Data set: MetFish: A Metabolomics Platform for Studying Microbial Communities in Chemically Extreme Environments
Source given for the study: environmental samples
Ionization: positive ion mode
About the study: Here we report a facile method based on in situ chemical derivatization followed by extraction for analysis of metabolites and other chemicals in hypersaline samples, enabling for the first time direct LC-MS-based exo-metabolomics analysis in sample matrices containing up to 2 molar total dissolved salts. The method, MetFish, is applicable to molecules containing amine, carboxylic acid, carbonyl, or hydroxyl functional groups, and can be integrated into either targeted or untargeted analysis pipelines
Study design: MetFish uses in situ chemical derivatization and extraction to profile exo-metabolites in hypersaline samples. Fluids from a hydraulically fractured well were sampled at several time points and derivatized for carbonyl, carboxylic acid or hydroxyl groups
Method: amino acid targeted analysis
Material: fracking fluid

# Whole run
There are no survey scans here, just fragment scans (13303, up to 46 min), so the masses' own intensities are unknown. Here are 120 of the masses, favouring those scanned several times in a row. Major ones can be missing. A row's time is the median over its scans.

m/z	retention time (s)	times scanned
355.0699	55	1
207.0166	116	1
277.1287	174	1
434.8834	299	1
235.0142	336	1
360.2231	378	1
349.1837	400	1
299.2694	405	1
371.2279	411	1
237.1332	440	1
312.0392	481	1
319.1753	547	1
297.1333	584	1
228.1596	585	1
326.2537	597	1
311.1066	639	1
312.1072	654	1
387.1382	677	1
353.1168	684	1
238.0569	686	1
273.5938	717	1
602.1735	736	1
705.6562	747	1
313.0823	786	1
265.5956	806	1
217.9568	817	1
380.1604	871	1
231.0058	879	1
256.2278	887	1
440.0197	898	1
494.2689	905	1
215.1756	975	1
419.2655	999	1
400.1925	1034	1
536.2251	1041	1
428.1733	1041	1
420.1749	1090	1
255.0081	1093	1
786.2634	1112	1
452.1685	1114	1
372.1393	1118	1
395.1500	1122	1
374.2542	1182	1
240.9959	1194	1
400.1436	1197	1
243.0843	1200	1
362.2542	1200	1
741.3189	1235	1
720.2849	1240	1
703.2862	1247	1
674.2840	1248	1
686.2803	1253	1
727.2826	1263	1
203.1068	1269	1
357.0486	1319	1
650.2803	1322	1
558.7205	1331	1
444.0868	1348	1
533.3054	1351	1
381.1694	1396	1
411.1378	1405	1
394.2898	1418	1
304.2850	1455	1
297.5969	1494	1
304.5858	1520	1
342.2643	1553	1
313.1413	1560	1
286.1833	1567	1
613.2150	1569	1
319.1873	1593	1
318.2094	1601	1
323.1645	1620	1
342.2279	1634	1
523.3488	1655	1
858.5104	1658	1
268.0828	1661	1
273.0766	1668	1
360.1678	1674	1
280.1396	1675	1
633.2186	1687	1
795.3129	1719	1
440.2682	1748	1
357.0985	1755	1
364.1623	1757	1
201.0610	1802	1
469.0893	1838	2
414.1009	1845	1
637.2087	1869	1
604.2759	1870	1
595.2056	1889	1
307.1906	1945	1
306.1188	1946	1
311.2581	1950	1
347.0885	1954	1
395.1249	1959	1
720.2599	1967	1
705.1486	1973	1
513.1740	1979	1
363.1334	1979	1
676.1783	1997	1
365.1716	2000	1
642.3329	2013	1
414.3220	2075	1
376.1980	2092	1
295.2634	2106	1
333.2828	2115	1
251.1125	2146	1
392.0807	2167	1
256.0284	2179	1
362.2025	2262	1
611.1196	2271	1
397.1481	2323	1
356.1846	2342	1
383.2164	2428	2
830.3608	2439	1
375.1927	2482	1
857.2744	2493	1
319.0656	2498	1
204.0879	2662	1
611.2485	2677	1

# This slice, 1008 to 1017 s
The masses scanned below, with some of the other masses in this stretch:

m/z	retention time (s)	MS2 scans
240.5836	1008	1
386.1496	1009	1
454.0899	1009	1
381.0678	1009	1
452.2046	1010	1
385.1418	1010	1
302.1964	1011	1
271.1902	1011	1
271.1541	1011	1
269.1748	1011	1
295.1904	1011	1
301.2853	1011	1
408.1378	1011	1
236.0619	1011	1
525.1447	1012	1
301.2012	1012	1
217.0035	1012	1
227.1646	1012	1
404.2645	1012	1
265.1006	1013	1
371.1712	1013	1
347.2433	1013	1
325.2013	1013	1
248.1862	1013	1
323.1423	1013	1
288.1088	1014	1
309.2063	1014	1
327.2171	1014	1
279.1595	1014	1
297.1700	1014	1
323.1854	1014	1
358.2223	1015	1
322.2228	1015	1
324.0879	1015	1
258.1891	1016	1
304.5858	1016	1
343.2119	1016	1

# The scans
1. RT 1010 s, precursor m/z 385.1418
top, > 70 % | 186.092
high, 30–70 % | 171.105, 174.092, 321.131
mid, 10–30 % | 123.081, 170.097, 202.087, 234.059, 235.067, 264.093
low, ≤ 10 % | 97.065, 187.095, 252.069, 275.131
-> Small ions: 123.081 C8H11O+, 97.065 C6H9O+. No confident formula. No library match.

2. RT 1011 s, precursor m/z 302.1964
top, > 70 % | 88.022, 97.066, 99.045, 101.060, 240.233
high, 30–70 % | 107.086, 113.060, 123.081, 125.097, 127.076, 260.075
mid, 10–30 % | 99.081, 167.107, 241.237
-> Tentative composition C15H28NO5+. Confidence 0.85.

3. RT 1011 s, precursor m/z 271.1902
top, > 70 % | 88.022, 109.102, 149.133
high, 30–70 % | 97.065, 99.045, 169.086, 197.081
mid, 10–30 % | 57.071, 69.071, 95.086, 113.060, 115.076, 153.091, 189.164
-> Likely formula C15H26O4 ([M+H]+, ion C15H27O4+). Confidence 0.85.

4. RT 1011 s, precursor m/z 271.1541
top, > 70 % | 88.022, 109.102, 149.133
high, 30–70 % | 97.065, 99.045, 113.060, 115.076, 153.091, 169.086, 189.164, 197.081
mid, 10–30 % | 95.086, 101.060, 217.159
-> Mass differences fit C6H10O5 to 109.102. Likely formula C14H22O5 ([M+H]+, ion C14H23O5+). Confidence 0.78.

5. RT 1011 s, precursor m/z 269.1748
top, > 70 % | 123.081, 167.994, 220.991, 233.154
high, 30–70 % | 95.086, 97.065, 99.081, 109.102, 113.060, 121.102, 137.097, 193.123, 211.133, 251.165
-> Mass differences fit H2O to 251.165, 2 H2O to 233.154. Likely formula C15H24O4 ([M+H]+, ion C15H25O4+). Confidence 0.87.

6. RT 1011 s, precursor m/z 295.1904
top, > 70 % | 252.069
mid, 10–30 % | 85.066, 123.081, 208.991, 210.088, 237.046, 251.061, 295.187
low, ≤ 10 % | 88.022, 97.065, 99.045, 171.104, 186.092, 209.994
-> Tentative composition C17H27O4+.

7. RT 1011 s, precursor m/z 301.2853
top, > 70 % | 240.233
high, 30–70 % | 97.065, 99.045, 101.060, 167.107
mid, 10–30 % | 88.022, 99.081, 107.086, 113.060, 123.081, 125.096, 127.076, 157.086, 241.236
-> Tentative composition C17H37N2O2+. Confidence 0.57.
Possible structures for C17H36N2O2 [M+H]+ (probability):
lauramidopropyl dimethylamine oxide, CCCCCCCCCCCC(=O)NCCC[N+](C)(C)[O-], p=45%
none of these, p=55%

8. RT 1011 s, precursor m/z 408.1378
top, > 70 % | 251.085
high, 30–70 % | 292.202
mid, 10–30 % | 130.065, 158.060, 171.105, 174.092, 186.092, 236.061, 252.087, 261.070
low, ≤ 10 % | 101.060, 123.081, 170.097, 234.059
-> Likely formula C22H21N3O3S ([M+H]+, ion C22H22N3O3S+). Confidence 0.88.

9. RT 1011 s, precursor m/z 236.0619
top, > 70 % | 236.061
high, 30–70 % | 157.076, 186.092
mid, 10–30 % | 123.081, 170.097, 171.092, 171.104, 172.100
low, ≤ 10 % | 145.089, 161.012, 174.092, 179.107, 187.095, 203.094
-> Small ions: 157.076 C10H9N2+. No confident formula. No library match.

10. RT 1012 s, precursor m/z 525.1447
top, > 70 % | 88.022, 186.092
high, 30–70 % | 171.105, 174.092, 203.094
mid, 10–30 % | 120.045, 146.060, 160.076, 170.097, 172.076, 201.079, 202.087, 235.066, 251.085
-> No confident formula. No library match.

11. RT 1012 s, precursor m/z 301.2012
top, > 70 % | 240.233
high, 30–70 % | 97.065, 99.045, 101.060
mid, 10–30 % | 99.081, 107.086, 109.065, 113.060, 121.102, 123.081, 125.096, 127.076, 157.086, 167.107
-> Tentative composition C16H29O5+. This spectrum alone may not be enough to confirm it. Confidence 0.60.
Possible structures for C16H28O5 [M+H]+ (probability):
13-(oxiran-2-ylmethoxy)-13-oxotridecanoic acid, O=C(O)CCCCCCCCCCCC(=O)OCC1CO1, p=7%
3-hydroxy-1,5-dioxacyclooctadecane-6,18-dione, O=C1CCCCCCCCCCCC(=O)OCC(O)CO1, p=3%
none of these, p=90%

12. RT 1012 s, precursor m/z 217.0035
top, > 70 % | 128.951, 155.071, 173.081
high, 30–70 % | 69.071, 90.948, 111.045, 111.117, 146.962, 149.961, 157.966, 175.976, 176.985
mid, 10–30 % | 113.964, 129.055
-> Likely inorganic or metal-containing ion. Confidence 0.80.

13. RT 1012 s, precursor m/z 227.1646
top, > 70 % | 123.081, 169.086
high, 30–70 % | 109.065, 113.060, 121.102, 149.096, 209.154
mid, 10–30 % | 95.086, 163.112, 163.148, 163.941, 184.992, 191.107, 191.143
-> The ion is C13H23O3+. Confidence 1.00.

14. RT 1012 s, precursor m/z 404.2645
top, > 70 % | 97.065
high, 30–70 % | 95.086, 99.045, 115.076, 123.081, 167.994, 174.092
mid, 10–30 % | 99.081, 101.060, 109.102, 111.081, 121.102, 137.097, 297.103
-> The ion is C20H38NO7+. Confidence 0.97.

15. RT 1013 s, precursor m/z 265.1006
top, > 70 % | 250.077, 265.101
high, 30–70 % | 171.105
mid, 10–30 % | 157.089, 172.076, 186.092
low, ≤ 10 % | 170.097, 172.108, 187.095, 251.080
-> [M+H]+ of C13H16N2O2S; best candidate, uncertain: 5-(dimethylamino)-N-methylnaphthalene-1-sulfonamide, CNS(=O)(=O)c1cccc2c(N(C)C)cccc12. Confidence 0.65. Class: Naphthalenes.
Possible structures for C13H16N2O2S [M+H]+ (probability):
5-(dimethylamino)-N-methylnaphthalene-1-sulfonamide, CNS(=O)(=O)c1cccc2c(N(C)C)cccc12, p=65%
none of these, p=35%

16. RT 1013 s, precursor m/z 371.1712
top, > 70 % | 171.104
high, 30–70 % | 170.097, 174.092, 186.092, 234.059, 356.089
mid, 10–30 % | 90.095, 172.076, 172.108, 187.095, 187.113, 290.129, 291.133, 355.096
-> No confident formula. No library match.

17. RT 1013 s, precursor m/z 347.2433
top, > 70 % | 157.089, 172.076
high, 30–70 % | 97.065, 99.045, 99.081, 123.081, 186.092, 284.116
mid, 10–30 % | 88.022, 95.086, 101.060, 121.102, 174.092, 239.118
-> Small ions: 123.081 C8H11O+, 99.081 C6H11O+, 99.045 C5H7O2+, 97.065 C6H9O+, 95.086 C7H11+. No confident formula. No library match.

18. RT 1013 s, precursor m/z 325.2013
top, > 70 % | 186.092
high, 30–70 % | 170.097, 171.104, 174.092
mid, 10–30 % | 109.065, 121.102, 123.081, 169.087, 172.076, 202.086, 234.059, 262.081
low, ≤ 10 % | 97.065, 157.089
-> Small ions: 123.081 C8H11O+, 121.102 C9H13+, 109.065 C7H9O+, 97.065 C6H9O+. No confident formula. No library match.

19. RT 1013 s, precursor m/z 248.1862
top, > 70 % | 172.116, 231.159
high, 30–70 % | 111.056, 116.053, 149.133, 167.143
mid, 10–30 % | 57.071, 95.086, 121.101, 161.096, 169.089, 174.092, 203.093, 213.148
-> The ion is C12H26NO4+.

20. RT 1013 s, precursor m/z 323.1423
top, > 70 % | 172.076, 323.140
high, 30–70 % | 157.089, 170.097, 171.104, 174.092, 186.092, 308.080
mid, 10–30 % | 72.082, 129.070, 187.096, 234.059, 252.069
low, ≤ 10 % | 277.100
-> Mass differences fit C2H6O to 277.100. Small ions: 129.070 C10H9+, 72.082 C4H10N+. Formula candidates: C16H23N2O3S+ 0.17. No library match.

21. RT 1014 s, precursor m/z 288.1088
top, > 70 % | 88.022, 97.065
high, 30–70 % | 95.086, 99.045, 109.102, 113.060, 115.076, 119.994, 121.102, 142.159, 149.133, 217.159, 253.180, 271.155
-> Small ions: 115.076 C6H11O2+, 113.060 C6H9O2+, 99.045 C5H7O2+, 97.065 C6H9O+, 95.086 C7H11+. Formula candidates: C13H22NO2S2+ 0.47. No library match.

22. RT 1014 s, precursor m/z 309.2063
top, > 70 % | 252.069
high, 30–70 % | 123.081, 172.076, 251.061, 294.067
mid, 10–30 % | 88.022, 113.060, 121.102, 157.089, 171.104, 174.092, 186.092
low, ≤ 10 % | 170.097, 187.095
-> Tentative composition C18H29O4+. This spectrum alone may not be enough to confirm it. Some main peaks are unassigned, so the spectrum may be mixed.

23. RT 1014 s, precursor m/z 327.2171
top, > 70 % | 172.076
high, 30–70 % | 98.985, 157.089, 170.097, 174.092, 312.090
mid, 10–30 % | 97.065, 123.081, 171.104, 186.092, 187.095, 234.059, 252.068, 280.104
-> Small ions: 123.081 C8H11O+, 97.065 C6H9O+. No confident formula. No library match.

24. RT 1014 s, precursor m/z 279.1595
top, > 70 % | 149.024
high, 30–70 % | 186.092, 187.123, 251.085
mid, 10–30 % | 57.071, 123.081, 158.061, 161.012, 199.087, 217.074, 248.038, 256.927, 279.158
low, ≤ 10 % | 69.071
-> Likely formula C16H22O4 ([M+H]+, ion C16H23O4+).

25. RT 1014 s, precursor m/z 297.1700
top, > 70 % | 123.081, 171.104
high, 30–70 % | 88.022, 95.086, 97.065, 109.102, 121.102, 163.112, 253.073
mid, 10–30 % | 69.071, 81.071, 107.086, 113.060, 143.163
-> Likely formula C16H24O5 ([M+H]+, ion C16H25O5+). Confidence 0.76.
Possible structures for C16H24O5 [M+H]+ (probability):
Talaperoxide A, CC(=O)OC1CCC23CC1OOC2(C)C(=O)CCC3(C)C, p=20%
none of these, p=80%

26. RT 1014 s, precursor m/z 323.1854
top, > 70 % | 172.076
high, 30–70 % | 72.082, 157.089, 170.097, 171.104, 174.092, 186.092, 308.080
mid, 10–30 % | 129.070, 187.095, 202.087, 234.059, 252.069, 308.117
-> Small ions: 129.070 C10H9+, 72.082 C4H10N+. No confident formula. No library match.

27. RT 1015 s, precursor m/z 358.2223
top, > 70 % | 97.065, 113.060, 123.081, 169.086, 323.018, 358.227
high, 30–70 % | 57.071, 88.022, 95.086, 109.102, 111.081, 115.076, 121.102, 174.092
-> Small ions: 123.081 C8H11O+, 113.060 C6H9O2+, 111.081 C7H11O+, 97.065 C6H9O+, 57.071 C4H9+. Formula candidates: C18H32NO6+ 0.72. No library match.

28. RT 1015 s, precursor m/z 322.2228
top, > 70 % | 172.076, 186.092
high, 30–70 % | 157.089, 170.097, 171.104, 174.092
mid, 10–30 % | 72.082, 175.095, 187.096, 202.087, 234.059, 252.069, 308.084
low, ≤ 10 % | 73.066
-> Small ions: 73.066 C4H9O+, 72.082 C4H10N+. No confident formula. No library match.

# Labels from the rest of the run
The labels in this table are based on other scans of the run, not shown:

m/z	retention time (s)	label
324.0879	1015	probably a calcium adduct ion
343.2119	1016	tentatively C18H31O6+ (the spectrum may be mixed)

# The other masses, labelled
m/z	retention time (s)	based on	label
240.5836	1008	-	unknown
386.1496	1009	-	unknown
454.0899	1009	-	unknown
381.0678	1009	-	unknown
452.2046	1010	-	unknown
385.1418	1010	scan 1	unknown
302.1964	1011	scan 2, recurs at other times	tentatively C15H28NO5+ (perhaps background, or a peak's tail)
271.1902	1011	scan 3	probably C15H26O4 [M+H]+
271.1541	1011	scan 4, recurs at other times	probably C14H22O5 [M+H]+ (perhaps background, or a peak's tail)
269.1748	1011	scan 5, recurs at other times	probably C15H24O4 [M+H]+ (perhaps background, or a peak's tail)
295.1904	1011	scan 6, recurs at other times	tentatively C17H27O4+ (perhaps background, or a peak's tail)
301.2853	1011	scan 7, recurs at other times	tentatively C17H37N2O2+ (perhaps background, or a peak's tail)
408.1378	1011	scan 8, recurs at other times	probably C22H21N3O3S [M+H]+ (perhaps background, or a peak's tail)
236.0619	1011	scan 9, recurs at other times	unknown (perhaps background, or a peak's tail)
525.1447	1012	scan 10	unknown
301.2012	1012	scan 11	tentatively C16H29O5+
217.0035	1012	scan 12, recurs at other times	probably an inorganic or metal-containing ion (perhaps background, or a peak's tail)
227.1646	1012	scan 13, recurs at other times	C13H23O3+ (perhaps background, or a peak's tail)
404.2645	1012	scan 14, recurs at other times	C20H38NO7+ (perhaps background, or a peak's tail)
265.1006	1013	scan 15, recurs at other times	tentatively 5-(dimethylamino)-N-methylnaphthalene-1-sulfonamide, C13H16N2O2S [M+H]+ (perhaps background, or a peak's tail)
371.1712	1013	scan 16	unknown
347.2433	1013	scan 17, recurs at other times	unknown (perhaps background, or a peak's tail)
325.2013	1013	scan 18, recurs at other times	unknown (perhaps background, or a peak's tail)
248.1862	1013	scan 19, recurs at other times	probably C12H26NO4+ (perhaps background, or a peak's tail)
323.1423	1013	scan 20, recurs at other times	unknown (perhaps background, or a peak's tail)
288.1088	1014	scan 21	unknown
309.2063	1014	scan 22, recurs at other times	tentatively C18H29O4+ (the spectrum may be mixed) (perhaps background, or a peak's tail)
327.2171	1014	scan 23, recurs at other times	unknown (perhaps background, or a peak's tail)
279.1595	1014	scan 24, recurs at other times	probably C16H22O4 [M+H]+ (perhaps background, or a peak's tail)
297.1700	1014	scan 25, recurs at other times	probably C16H24O5 [M+H]+ (perhaps background, or a peak's tail)
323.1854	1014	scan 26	unknown
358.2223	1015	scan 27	unknown
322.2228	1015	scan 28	unknown
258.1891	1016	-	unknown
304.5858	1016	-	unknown